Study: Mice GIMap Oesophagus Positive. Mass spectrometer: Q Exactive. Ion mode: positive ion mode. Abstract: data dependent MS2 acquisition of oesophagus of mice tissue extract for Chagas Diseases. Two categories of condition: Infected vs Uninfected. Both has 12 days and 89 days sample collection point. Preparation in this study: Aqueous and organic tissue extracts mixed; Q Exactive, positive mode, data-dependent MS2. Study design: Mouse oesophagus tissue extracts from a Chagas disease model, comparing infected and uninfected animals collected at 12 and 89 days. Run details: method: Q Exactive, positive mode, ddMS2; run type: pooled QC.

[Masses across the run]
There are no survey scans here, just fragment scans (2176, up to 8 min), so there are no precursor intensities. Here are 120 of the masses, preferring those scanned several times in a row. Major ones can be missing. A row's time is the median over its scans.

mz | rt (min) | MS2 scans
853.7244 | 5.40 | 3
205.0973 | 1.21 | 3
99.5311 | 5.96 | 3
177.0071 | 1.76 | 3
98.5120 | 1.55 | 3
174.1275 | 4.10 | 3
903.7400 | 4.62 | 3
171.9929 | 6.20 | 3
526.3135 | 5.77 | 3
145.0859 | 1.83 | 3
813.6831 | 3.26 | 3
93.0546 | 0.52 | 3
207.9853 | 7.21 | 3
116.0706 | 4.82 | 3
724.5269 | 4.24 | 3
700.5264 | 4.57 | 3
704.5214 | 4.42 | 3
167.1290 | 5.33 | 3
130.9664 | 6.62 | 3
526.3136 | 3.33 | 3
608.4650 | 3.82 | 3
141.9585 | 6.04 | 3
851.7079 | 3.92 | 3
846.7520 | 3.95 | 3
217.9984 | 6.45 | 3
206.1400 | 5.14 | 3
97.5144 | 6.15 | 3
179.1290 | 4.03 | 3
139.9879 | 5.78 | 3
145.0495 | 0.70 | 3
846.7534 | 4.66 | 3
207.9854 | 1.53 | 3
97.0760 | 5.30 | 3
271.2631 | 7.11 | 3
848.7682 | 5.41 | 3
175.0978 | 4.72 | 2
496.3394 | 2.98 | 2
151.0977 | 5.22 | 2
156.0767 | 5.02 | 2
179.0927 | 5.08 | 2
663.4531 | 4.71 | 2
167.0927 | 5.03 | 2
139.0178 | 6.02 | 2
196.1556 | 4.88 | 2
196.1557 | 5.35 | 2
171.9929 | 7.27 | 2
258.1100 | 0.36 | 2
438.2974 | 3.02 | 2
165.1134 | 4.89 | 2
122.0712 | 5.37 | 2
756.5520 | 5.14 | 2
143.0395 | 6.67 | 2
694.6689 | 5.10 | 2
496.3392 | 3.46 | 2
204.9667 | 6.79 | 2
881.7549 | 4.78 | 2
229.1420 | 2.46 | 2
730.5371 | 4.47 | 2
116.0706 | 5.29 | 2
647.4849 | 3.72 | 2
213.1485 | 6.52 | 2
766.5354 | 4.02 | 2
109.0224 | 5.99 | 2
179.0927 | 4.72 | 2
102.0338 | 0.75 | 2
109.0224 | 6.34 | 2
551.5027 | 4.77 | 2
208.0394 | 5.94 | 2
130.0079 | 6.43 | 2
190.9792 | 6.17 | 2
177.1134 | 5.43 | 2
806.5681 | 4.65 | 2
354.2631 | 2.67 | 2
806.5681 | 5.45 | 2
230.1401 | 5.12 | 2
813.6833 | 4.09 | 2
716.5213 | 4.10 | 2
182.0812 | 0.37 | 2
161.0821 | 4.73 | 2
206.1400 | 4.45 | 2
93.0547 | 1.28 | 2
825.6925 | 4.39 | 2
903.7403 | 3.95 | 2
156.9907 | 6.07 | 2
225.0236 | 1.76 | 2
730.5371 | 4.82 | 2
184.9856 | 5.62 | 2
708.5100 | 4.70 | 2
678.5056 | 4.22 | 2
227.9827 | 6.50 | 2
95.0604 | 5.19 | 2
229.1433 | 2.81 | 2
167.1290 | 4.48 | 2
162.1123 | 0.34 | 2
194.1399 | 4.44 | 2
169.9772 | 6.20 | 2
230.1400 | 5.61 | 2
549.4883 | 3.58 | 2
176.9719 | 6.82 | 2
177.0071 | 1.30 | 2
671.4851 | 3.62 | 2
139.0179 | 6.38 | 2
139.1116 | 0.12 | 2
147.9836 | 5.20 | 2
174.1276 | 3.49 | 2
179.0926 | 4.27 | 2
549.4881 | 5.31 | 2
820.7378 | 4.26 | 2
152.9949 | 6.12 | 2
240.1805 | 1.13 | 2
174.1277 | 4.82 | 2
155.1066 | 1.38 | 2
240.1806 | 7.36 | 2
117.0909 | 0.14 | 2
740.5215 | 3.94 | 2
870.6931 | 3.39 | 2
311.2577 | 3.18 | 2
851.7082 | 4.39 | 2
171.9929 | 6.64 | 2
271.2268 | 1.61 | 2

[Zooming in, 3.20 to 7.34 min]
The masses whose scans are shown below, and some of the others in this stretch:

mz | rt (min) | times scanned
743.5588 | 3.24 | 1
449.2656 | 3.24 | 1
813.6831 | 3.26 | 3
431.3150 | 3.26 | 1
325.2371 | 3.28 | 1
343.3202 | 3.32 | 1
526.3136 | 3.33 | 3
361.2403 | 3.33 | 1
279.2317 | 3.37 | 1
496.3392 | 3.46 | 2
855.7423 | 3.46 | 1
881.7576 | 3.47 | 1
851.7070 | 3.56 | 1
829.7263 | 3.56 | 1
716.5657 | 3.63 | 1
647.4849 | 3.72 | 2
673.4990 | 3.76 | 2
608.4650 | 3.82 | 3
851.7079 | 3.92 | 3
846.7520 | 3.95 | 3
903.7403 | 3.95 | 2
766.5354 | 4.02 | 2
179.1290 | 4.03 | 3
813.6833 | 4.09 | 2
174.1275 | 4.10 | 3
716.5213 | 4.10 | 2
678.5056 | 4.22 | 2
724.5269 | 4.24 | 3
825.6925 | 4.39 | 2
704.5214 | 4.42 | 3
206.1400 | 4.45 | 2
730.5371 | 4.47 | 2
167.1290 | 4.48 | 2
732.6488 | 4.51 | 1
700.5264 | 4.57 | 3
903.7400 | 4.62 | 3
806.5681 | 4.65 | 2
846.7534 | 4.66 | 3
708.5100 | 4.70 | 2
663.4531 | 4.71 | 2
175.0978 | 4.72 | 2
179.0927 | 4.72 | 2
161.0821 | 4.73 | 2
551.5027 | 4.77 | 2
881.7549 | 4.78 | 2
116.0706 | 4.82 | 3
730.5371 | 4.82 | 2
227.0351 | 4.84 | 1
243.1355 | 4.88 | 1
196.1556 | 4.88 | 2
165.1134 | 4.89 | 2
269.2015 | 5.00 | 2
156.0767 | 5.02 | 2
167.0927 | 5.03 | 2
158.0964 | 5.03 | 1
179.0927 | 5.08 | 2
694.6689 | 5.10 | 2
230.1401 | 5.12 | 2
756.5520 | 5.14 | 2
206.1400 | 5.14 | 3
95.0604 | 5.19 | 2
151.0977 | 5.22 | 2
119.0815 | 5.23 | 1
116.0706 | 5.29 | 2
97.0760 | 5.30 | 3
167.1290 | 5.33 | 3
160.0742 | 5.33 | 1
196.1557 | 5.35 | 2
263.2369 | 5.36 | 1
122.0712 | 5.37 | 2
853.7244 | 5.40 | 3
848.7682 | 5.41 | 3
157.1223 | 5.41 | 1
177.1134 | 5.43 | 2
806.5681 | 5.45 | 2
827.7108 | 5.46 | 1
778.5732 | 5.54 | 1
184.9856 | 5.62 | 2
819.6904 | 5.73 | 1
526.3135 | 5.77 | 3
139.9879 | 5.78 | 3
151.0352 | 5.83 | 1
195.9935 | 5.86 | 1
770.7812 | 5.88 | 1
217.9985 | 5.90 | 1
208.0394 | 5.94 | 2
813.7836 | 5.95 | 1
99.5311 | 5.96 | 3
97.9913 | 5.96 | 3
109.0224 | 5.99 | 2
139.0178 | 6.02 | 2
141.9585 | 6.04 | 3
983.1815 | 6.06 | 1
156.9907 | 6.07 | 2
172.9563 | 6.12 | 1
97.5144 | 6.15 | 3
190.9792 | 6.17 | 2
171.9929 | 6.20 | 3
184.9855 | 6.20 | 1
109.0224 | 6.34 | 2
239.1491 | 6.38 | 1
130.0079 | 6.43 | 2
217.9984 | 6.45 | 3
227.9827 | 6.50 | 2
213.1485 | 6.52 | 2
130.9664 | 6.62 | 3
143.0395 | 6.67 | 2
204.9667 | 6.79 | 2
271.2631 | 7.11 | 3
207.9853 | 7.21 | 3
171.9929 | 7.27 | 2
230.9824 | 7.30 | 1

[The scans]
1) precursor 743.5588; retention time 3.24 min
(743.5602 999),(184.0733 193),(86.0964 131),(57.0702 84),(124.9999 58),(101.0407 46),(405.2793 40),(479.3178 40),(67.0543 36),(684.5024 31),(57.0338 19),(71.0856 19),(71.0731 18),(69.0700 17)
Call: By mass alone: 86.0964 C5H12N+, 71.0856 C5H11+, 69.0700 C5H9+, 67.0543 C5H7+, 57.0702 C4H9+, 57.0338 C3H5O+. Formula: undetermined. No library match.

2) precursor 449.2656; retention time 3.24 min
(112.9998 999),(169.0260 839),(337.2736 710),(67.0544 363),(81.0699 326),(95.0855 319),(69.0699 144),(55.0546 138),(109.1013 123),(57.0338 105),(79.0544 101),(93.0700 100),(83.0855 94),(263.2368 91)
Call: [M+H]+ of C22H41O7P; a weak lead is CCCCCC=CCC=CCCCCCCCC(=O)OCC(O)COP(=O)(O)OC or something close to it. Estimated probability 0.53.
Peak formulas, by exact mass: 55.0546: C4H7+; 57.0338: C3H5O+; 67.0544: C5H7+; 69.0699: C5H9+; 79.0544: C6H7+; 81.0699: C6H9+; 83.0855: C6H11+; 93.0700: C7H9+; 95.0855: C7H11+; 109.1013: C8H13+; 112.9998: CH6O4P+; 169.0260: C4H10O5P+; 263.2368: C18H31O+; 337.2736: C21H37O3+

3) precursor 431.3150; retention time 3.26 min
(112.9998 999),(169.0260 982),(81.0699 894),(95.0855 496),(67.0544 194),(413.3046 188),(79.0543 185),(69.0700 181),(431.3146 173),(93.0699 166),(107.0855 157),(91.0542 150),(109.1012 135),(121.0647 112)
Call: Ion formula probably C27H43O4+. Estimated probability 0.89.
Peak formulas, by exact mass: 67.0544: C5H7+; 69.0700: C5H9+; 79.0543: C6H7+; 81.0699: C6H9+; 91.0542: C7H7+; 93.0699: C7H9+; 95.0855: C7H11+; 107.0855: C8H11+; 109.1012: C8H13+; 121.0647: C8H9O+; 413.3046: C27H41O3+; 431.3146: precursor

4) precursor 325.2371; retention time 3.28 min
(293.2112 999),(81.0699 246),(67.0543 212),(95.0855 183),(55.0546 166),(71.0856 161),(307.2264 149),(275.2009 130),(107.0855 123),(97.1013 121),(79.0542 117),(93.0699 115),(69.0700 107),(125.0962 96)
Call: Tentatively the lipid FA 18:3;O2 methyl ester (C19H32O4, [M+H]+). Estimated probability 0.63.
Peak formulas, by exact mass: 55.0546: C4H7+; 67.0543: C5H7+; 69.0700: C5H9+; 71.0856: C5H11+; 79.0542: C6H7+; 81.0699: C6H9+; 93.0699: C7H9+; 95.0855: C7H11+; 97.1013: C7H13+; 107.0855: C8H11+; 125.0962: C8H13O+; 275.2009: C18H27O2+; 293.2112: C18H29O3+; 307.2264: C19H31O3+

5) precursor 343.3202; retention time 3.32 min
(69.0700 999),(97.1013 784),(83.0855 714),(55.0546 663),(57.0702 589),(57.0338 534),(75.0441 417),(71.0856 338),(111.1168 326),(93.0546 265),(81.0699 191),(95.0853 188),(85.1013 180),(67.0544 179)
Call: Likely the lipid MG O-18:1 (C21H42O3, [M+H]+). Estimated probability 0.88.
Peak formulas, by exact mass: 55.0546: C4H7+; 57.0338: C3H5O+; 57.0702: C4H9+; 67.0544: C5H7+; 69.0700: C5H9+; 71.0856: C5H11+; 75.0441: C3H7O2+; 81.0699: C6H9+; 83.0855: C6H11+; 85.1013: C6H13+; 93.0546: C3H9O3+; 95.0853: C7H11+; 97.1013: C7H13+; 111.1168: C8H15+

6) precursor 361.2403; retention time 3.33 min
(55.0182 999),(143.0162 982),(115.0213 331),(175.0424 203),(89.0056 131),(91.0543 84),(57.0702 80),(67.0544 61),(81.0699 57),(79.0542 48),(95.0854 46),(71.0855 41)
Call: [M+H]+ of C19H36O4S; a weak lead is methyl 3-(3-dodecoxy-3-oxopropyl)sulfanylpropanoate, CCCCCCCCCCCCOC(=O)CCSCCC(=O)OC or something close to it. Estimated probability 0.66.
Peak formulas, by exact mass: 55.0182: C3H3O+; 57.0702: C4H9+; 67.0544: C5H7+; 71.0855: C5H11+; 79.0542: C6H7+; 81.0699: C6H9+; 89.0056: C3H5OS+; 91.0543: C7H7+; 95.0854: C7H11+; 115.0213: C5H7OS+; 143.0162: C6H7O2S+; 175.0424: C7H11O3S+

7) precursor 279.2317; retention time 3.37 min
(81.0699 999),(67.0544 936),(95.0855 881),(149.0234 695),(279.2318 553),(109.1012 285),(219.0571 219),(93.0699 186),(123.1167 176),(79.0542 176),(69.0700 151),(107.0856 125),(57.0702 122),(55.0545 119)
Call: Tentatively the lipid FA 18:2;O (C18H32O3, [M+H-H2O]+). Estimated probability 0.55.
Peak formulas, by exact mass: 55.0545: C4H7+; 57.0702: C4H9+; 67.0544: C5H7+; 69.0700: C5H9+; 79.0542: C6H7+; 81.0699: C6H9+; 93.0699: C7H9+; 95.0855: C7H11+; 107.0856: C8H11+; 109.1012: C8H13+; 123.1167: C9H15+; 279.2318: precursor

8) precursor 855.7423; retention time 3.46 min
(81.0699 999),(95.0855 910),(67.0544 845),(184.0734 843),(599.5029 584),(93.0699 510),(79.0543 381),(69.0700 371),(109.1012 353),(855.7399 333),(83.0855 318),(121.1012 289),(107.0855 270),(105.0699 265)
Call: By mass alone: 121.1012 C9H13+, 109.1012 C8H13+, 107.0855 C8H11+, 105.0699 C8H9+, 95.0855 C7H11+, 93.0699 C7H9+, 83.0855 C6H11+, 81.0699 C6H9+, 79.0543 C6H7+, 69.0700 C5H9+, 67.0544 C5H7+. Formula: undetermined. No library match.

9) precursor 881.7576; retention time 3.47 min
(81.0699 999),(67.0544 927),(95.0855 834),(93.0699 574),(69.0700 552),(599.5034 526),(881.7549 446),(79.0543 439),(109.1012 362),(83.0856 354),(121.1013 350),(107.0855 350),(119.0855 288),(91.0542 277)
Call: By mass alone: 121.1013 C9H13+, 119.0855 C9H11+, 109.1012 C8H13+, 107.0855 C8H11+, 95.0855 C7H11+, 93.0699 C7H9+, 91.0542 C7H7+, 83.0856 C6H11+, 81.0699 C6H9+, 79.0543 C6H7+, 69.0700 C5H9+, 67.0544 C5H7+. Formula: undetermined. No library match.

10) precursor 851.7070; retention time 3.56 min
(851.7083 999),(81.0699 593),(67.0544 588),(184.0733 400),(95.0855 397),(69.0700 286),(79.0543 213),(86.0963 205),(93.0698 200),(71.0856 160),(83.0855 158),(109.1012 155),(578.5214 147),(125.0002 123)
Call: By mass alone: 109.1012 C8H13+, 95.0855 C7H11+, 93.0698 C7H9+, 86.0963 C5H12N+, 83.0855 C6H11+, 81.0699 C6H9+, 79.0543 C6H7+, 71.0856 C5H11+, 69.0700 C5H9+, 67.0544 C5H7+. Formula: undetermined. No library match.

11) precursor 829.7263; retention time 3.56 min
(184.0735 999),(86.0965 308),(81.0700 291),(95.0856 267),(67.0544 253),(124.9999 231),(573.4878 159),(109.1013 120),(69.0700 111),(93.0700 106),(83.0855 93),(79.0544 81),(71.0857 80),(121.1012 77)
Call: By mass alone: 121.1012 C9H13+, 109.1013 C8H13+, 95.0856 C7H11+, 93.0700 C7H9+, 86.0965 C5H12N+, 83.0855 C6H11+, 81.0700 C6H9+, 79.0544 C6H7+, 71.0857 C5H11+, 69.0700 C5H9+, 67.0544 C5H7+. Formula: undetermined. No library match.

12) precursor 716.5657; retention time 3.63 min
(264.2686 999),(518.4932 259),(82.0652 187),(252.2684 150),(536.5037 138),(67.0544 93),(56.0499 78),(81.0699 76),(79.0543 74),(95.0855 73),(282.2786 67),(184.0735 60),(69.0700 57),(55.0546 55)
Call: Likely the lipid HexCer 34:1;O3 (C40H77NO9, [M+H]+). Estimated probability 0.71.
Peak formulas, by exact mass: 55.0546: C4H7+; 56.0499: C3H6N+; 67.0544: C5H7+; 69.0700: C5H9+; 79.0543: C6H7+; 81.0699: C6H9+; 82.0652: C5H8N+; 95.0855: C7H11+; 252.2684: C17H34N+; 264.2686: C18H34N+; 282.2786: C18H36NO+; 518.4932: C34H64NO2+; 536.5037: C34H66NO3+

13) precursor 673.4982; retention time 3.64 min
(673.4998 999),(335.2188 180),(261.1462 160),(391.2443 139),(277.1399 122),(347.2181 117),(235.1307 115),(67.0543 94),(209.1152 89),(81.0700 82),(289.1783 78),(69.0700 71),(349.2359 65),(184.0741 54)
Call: By mass alone: 81.0700 C6H9+, 69.0700 C5H9+, 67.0543 C5H7+. Formula: undetermined. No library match.

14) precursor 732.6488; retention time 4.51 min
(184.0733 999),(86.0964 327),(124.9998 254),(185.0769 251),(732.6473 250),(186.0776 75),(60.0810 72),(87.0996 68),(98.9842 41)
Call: By mass alone: 86.0964 C5H12N+, 60.0810 C3H10N+. Formula: undetermined. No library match.

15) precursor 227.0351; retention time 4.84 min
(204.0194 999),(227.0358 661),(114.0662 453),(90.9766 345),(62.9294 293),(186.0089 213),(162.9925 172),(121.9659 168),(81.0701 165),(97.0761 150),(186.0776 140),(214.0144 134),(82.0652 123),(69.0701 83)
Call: Formula: undetermined. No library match.

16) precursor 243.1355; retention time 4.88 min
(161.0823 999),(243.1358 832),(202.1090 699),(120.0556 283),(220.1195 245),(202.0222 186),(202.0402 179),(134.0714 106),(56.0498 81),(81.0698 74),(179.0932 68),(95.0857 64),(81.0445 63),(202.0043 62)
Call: Ion formula probably C12H15N6+. Another ion of the same compound would help confirm this. Estimated probability 0.89.
Peak formulas, by exact mass: 56.0498: C3H6N+; 81.0445: C4H5N2+; 81.0698: C6H9+; 95.0857: C7H11+; 120.0556: C6H6N3+; 134.0714: C7H8N3+; 161.0823: C8H9N4+; 202.1090: C10H12N5+; 243.1358: precursor

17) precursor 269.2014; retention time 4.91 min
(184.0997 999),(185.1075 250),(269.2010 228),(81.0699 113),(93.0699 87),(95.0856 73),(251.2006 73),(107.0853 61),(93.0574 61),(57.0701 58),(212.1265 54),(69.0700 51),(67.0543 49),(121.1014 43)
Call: [M+H]+ of C18H24N2, probably 6PPD, CC(C)CC(C)Nc1ccc(Nc2ccccc2)cc1. Estimated probability 0.78. Likely class: Organonitrogen compounds.
Peak formulas, by exact mass: 57.0701: C4H9+; 67.0543: C5H7+; 69.0700: C5H9+; 81.0699: C6H9+; 93.0699: C7H9+; 95.0856: C7H11+; 107.0853: C8H11+; 121.1014: C9H13+; 184.0997: C12H12N2+•; 185.1075: C12H13N2+; 269.2010: precursor
Chance of each structure for C18H24N2 [M+H]+: 6PPD, CC(C)CC(C)Nc1ccc(Nc2ccccc2)cc1 78%; something else 22%

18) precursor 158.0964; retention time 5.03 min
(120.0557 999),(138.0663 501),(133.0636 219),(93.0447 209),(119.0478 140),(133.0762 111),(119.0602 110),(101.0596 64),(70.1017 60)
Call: Formula: undetermined. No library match.

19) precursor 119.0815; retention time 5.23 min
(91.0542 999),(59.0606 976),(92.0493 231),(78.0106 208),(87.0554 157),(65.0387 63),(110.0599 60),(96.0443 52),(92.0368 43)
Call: Ion formula probably C4H11N2O2+.

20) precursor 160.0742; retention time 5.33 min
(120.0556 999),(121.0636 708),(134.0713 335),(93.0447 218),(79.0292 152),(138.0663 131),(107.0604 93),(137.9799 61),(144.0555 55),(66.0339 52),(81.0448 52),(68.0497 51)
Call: By mass alone: 144.0555 C8H6N3+, 120.0556 C6H6N3+, 93.0447 C5H5N2+, 68.0497 C4H6N+, 66.0339 C4H4N+. Formula: undetermined. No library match.

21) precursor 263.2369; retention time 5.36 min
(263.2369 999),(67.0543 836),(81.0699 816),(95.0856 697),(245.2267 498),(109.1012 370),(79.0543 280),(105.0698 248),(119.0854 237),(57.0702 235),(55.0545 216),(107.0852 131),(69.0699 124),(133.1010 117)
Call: Composition C18H31O+; not identified further. Estimated probability 1.00.
Peak formulas, by exact mass: 55.0545: C4H7+; 57.0702: C4H9+; 67.0543: C5H7+; 69.0699: C5H9+; 79.0543: C6H7+; 81.0699: C6H9+; 95.0856: C7H11+; 105.0698: C8H9+; 107.0852: C8H11+; 109.1012: C8H13+; 119.0854: C9H11+; 133.1010: C10H13+; 245.2267: C18H29+; 263.2369: precursor

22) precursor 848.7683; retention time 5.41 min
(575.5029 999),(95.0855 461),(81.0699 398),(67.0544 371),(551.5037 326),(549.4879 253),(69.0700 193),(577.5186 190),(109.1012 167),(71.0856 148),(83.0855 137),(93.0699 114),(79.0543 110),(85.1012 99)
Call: Lipid: TG 50:2 (C53H98O6, [M+NH4]+).
Peak formulas, by exact mass: 67.0544: C5H7+; 69.0700: C5H9+; 71.0856: C5H11+; 79.0543: C6H7+; 81.0699: C6H9+; 83.0855: C6H11+; 85.1012: C6H13+; 93.0699: C7H9+; 95.0855: C7H11+; 109.1012: C8H13+; 549.4879: C35H65O4+; 551.5037: C35H67O4+; 575.5029: C37H67O4+; 577.5186: C37H69O4+

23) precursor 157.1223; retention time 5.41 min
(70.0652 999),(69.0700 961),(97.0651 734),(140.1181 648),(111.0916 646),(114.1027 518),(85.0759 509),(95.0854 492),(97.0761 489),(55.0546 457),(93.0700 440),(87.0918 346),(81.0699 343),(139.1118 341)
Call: Losses from the precursor: H2O to 139.1118. By mass alone: 140.1181 C7H14N3+, 139.1118 C9H15O+, 114.1027 C5H12N3+, 111.0916 C6H11N2+, 97.0761 C5H9N2+, 97.0651 C6H9O+, 95.0854 C7H11+, 87.0918 C4H11N2+, 85.0759 C4H9N2+, 81.0699 C6H9+, 69.0700 C5H9+, 55.0546 C4H7+. Formula: undetermined. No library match.

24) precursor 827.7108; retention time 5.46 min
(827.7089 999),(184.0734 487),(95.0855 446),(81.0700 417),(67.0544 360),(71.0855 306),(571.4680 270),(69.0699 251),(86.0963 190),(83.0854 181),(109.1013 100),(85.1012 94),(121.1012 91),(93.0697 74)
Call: By mass alone: 121.1012 C9H13+, 109.1013 C8H13+, 95.0855 C7H11+, 93.0697 C7H9+, 86.0963 C5H12N+, 85.1012 C6H13+, 83.0854 C6H11+, 81.0700 C6H9+, 71.0855 C5H11+, 69.0699 C5H9+, 67.0544 C5H7+. Formula: undetermined. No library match.

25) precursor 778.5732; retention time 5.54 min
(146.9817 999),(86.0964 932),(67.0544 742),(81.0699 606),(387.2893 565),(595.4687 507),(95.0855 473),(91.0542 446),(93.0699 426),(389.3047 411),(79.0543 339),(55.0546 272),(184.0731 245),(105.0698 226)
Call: Ion formula probably C45H81NO7P+. This scan alone may not settle the call. Estimated probability 0.85.
Peak formulas, by exact mass: 55.0546: C4H7+; 67.0544: C5H7+; 79.0543: C6H7+; 81.0699: C6H9+; 86.0964: C5H12N+; 91.0542: C7H7+; 93.0699: C7H9+; 95.0855: C7H11+; 105.0698: C8H9+; 184.0731: C5H15NO4P+; 387.2893: C25H39O3+; 389.3047: C25H41O3+; 595.4687: C32H68O7P+

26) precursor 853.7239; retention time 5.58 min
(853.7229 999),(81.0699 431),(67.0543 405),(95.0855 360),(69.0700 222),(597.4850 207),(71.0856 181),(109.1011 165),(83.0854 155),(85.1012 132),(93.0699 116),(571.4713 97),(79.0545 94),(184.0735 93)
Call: Elutes with scan 22, and the two masses fit one molecule, C53H98O6, as [M+NH4]+ there and [M+Na]+ here. Without that clue: By mass alone: 109.1011 C8H13+, 95.0855 C7H11+, 93.0699 C7H9+, 85.1012 C6H13+, 83.0854 C6H11+, 81.0699 C6H9+, 79.0545 C6H7+, 71.0856 C5H11+, 69.0700 C5H9+, 67.0543 C5H7+. Formula: undetermined. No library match.

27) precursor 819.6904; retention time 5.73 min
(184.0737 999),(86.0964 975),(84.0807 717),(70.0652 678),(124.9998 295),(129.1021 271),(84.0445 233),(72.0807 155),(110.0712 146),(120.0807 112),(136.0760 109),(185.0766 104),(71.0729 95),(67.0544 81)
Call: By mass alone: 136.0760 C8H10NO+, 129.1021 C6H13N2O+, 120.0807 C8H10N+, 110.0712 C5H8N3+, 86.0964 C5H12N+, 84.0807 C5H10N+, 84.0445 C4H6NO+, 72.0807 C4H10N+, 70.0652 C4H8N+, 67.0544 C5H7+. Formula: undetermined. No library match.

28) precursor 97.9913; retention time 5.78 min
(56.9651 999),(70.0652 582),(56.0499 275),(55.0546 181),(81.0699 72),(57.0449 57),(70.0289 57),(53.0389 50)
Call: Formula: undetermined. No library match.

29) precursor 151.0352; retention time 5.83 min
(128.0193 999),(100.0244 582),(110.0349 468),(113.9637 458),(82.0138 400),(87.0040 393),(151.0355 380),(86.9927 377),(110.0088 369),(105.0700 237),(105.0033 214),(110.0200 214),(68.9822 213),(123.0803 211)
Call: Reads as magnesium adduct ion (MgC5H7N2O2+). Estimated probability 0.80.

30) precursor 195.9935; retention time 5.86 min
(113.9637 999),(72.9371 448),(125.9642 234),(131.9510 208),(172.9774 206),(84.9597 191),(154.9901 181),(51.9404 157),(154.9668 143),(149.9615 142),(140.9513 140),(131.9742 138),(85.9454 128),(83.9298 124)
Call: Reads as inorganic or metal-containing ion. Estimated probability 0.80.

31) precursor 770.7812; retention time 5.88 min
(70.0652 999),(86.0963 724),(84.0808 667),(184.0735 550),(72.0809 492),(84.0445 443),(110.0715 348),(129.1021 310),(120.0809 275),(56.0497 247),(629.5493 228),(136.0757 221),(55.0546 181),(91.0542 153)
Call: By mass alone: 136.0757 C8H10NO+, 129.1021 C6H13N2O+, 120.0809 C8H10N+, 110.0715 C5H8N3+, 91.0542 C7H7+, 86.0963 C5H12N+, 84.0808 C5H10N+, 84.0445 C4H6NO+, 72.0809 C4H10N+, 70.0652 C4H8N+, 56.0497 C3H6N+, 55.0546 C4H7+. Formula: undetermined. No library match.

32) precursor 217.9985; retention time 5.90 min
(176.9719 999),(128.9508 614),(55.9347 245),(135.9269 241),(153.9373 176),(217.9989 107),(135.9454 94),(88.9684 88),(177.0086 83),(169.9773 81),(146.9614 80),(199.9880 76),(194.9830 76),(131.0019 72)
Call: Reads as inorganic or metal-containing ion. Estimated probability 0.80.

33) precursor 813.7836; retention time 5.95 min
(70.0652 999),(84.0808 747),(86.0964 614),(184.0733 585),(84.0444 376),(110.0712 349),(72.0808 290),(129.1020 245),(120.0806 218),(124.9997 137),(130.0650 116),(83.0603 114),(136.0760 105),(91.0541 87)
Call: By mass alone: 136.0760 C8H10NO+, 130.0650 C9H8N+, 129.1020 C6H13N2O+, 120.0806 C8H10N+, 110.0712 C5H8N3+, 91.0541 C7H7+, 86.0964 C5H12N+, 84.0808 C5H10N+, 84.0444 C4H6NO+, 83.0603 C4H7N2+, 72.0808 C4H10N+, 70.0652 C4H8N+. Formula: undetermined. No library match.

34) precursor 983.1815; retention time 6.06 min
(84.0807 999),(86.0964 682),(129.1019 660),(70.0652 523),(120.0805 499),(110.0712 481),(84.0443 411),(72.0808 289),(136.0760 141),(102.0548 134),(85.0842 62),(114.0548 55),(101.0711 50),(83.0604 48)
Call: By mass alone: 136.0760 C8H10NO+, 129.1019 C6H13N2O+, 120.0805 C8H10N+, 114.0548 C5H8NO2+, 110.0712 C5H8N3+, 102.0548 C4H8NO2+, 101.0711 C4H9N2O+, 86.0964 C5H12N+, 84.0807 C5H10N+, 84.0443 C4H6NO+, 72.0808 C4H10N+, 70.0652 C4H8N+. Formula: undetermined. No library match.

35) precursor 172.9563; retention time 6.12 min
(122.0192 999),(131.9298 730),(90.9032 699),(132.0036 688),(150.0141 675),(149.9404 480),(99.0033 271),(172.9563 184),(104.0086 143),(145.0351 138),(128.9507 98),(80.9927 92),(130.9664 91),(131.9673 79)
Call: Reads as inorganic or metal-containing ion. This scan alone may not settle the call. Estimated probability 0.78.

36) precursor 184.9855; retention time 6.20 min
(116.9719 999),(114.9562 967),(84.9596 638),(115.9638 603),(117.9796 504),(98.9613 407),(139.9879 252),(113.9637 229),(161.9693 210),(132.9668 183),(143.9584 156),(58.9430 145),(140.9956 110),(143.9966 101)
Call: Reads as inorganic or metal-containing ion. Estimated probability 0.80.

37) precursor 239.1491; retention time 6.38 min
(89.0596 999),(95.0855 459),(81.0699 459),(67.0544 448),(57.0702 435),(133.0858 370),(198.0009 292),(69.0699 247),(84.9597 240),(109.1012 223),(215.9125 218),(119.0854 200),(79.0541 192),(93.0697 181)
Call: Ion formula probably C10H23O6+. Estimated probability 0.85.
Peak formulas, by exact mass: 57.0702: C4H9+; 67.0544: C5H7+; 69.0699: C5H9+; 79.0541: C6H7+; 81.0699: C6H9+; 89.0596: C4H9O2+; 93.0697: C7H9+; 95.0855: C7H11+; 109.1012: C8H13+; 119.0854: C9H11+; 133.0858: C6H13O3+

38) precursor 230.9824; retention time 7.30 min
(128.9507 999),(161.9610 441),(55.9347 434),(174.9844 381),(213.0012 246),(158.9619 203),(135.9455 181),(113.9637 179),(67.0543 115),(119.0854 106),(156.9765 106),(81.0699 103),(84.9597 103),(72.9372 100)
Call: Reads as inorganic or metal-containing ion. Estimated probability 0.80.

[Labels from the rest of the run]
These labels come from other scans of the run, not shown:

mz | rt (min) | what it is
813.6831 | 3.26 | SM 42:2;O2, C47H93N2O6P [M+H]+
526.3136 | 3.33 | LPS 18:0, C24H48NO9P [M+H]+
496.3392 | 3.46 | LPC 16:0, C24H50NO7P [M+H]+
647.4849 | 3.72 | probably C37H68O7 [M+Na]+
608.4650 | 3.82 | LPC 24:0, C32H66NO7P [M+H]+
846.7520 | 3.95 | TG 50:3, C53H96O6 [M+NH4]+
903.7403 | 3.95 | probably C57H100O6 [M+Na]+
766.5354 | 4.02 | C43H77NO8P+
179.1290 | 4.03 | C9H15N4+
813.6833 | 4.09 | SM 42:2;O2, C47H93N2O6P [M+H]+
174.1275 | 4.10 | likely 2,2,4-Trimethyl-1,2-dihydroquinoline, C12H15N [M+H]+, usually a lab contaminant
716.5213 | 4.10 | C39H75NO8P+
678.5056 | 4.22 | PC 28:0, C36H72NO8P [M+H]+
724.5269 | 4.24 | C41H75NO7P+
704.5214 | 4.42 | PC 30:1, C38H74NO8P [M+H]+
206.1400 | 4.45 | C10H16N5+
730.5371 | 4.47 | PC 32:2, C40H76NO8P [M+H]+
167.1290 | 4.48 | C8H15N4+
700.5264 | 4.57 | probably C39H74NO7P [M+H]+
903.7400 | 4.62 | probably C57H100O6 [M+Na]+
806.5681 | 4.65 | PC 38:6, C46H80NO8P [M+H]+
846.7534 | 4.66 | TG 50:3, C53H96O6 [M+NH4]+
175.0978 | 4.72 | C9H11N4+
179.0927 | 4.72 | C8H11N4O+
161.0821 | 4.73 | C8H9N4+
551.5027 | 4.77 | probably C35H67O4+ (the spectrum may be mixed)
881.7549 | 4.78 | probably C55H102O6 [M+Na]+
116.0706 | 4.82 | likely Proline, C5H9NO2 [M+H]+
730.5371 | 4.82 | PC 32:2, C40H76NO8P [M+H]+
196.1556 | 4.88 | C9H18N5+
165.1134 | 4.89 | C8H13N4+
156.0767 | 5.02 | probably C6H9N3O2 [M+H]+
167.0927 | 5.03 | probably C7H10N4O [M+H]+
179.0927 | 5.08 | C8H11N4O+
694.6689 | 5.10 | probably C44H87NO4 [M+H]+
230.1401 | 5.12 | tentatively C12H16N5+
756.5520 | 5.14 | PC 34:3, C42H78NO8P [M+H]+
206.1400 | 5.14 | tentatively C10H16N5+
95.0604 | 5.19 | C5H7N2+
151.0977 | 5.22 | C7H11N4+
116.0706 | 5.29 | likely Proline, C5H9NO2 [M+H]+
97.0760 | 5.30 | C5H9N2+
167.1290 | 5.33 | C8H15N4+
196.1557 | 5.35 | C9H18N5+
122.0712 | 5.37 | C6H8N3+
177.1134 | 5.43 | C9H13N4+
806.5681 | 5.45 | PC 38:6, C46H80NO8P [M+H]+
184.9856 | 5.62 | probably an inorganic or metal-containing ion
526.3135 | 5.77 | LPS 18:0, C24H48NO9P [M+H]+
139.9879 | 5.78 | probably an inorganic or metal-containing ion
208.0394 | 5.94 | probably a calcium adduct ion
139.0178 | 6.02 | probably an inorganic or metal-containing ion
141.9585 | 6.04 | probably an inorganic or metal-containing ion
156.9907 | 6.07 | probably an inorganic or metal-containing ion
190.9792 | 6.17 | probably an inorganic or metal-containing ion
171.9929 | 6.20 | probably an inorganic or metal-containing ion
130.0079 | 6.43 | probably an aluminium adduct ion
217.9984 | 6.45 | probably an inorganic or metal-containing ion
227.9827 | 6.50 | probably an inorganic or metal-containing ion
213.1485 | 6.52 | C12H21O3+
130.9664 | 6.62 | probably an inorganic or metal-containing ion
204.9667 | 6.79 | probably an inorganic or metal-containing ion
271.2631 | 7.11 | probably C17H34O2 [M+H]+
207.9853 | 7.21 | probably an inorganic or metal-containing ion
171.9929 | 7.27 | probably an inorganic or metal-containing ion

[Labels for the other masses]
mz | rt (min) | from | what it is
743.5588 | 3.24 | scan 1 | no label
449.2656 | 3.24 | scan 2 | tentatively CCCCCC=CCC=CCCCCCCCC(=O)OCC(O)COP(=O)(O)OC or an isomer, C22H41O7P [M+H]+
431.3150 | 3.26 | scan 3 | tentatively C27H43O4+
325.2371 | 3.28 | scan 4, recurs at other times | tentatively FA 18:3;O2 methyl ester, C19H32O4 [M+H]+ (perhaps background, or a peak's tail)
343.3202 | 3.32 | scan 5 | likely MG O-18:1, C21H42O3 [M+H]+
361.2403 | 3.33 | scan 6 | tentatively methyl 3-(3-dodecoxy-3-oxopropyl)sulfanylpropanoate or an isomer, C19H36O4S [M+H]+, usually a lab contaminant
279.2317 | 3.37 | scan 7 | tentatively FA 18:2;O, C18H32O3 [M+H-H2O]+
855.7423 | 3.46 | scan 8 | no label
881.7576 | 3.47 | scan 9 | no label
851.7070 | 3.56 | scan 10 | no label
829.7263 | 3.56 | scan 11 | no label
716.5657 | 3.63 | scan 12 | likely HexCer 34:1;O3, C40H77NO9 [M+H]+
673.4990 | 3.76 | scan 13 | no label
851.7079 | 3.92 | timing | probably [M+Na]+ of the molecule that gives 846.7520 (TG 50:3)
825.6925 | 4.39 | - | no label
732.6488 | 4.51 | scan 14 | no label
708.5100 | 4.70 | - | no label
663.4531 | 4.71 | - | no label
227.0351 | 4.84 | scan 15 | no label
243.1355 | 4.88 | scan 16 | tentatively C12H15N6+
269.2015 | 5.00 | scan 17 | likely 6PPD, C18H24N2 [M+H]+, usually a lab contaminant
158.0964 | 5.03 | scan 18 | no label
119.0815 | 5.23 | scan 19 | tentatively C4H11N2O2+
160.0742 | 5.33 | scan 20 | no label
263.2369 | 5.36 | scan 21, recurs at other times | C18H31O+ (perhaps background, or a peak's tail)
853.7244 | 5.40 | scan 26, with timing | probably [M+Na]+ of the molecule that gives 848.7682 (TG 50:2)
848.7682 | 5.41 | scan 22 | TG 50:2, C53H98O6 [M+NH4]+
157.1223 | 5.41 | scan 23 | no label
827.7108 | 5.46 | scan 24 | no label
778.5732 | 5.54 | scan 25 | tentatively C45H81NO7P+
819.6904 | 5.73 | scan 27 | no label
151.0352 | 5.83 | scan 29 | probably a magnesium adduct ion
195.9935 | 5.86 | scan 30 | probably an inorganic or metal-containing ion
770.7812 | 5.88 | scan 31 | no label
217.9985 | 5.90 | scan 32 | probably an inorganic or metal-containing ion
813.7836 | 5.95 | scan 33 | no label
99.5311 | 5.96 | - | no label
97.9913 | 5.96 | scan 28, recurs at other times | no label (perhaps background, or a peak's tail)
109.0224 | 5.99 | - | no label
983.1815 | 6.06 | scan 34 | no label
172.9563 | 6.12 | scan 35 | probably an inorganic or metal-containing ion
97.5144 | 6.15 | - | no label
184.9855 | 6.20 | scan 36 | probably an inorganic or metal-containing ion
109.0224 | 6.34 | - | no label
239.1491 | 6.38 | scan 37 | tentatively C10H23O6+
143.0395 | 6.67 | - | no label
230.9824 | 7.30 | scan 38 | probably an inorganic or metal-containing ion

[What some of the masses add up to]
- At 3.95 min, 2 masses probably come from one molecule, TG 50:3 (C53H96O6): 846.7520 [M+NH4]+ and 851.7079 [M+Na]+.
- At 5.41 min, 2 masses probably come from one molecule, TG 50:2 (C53H98O6): 848.7682 [M+NH4]+ and 853.7244 [M+Na]+.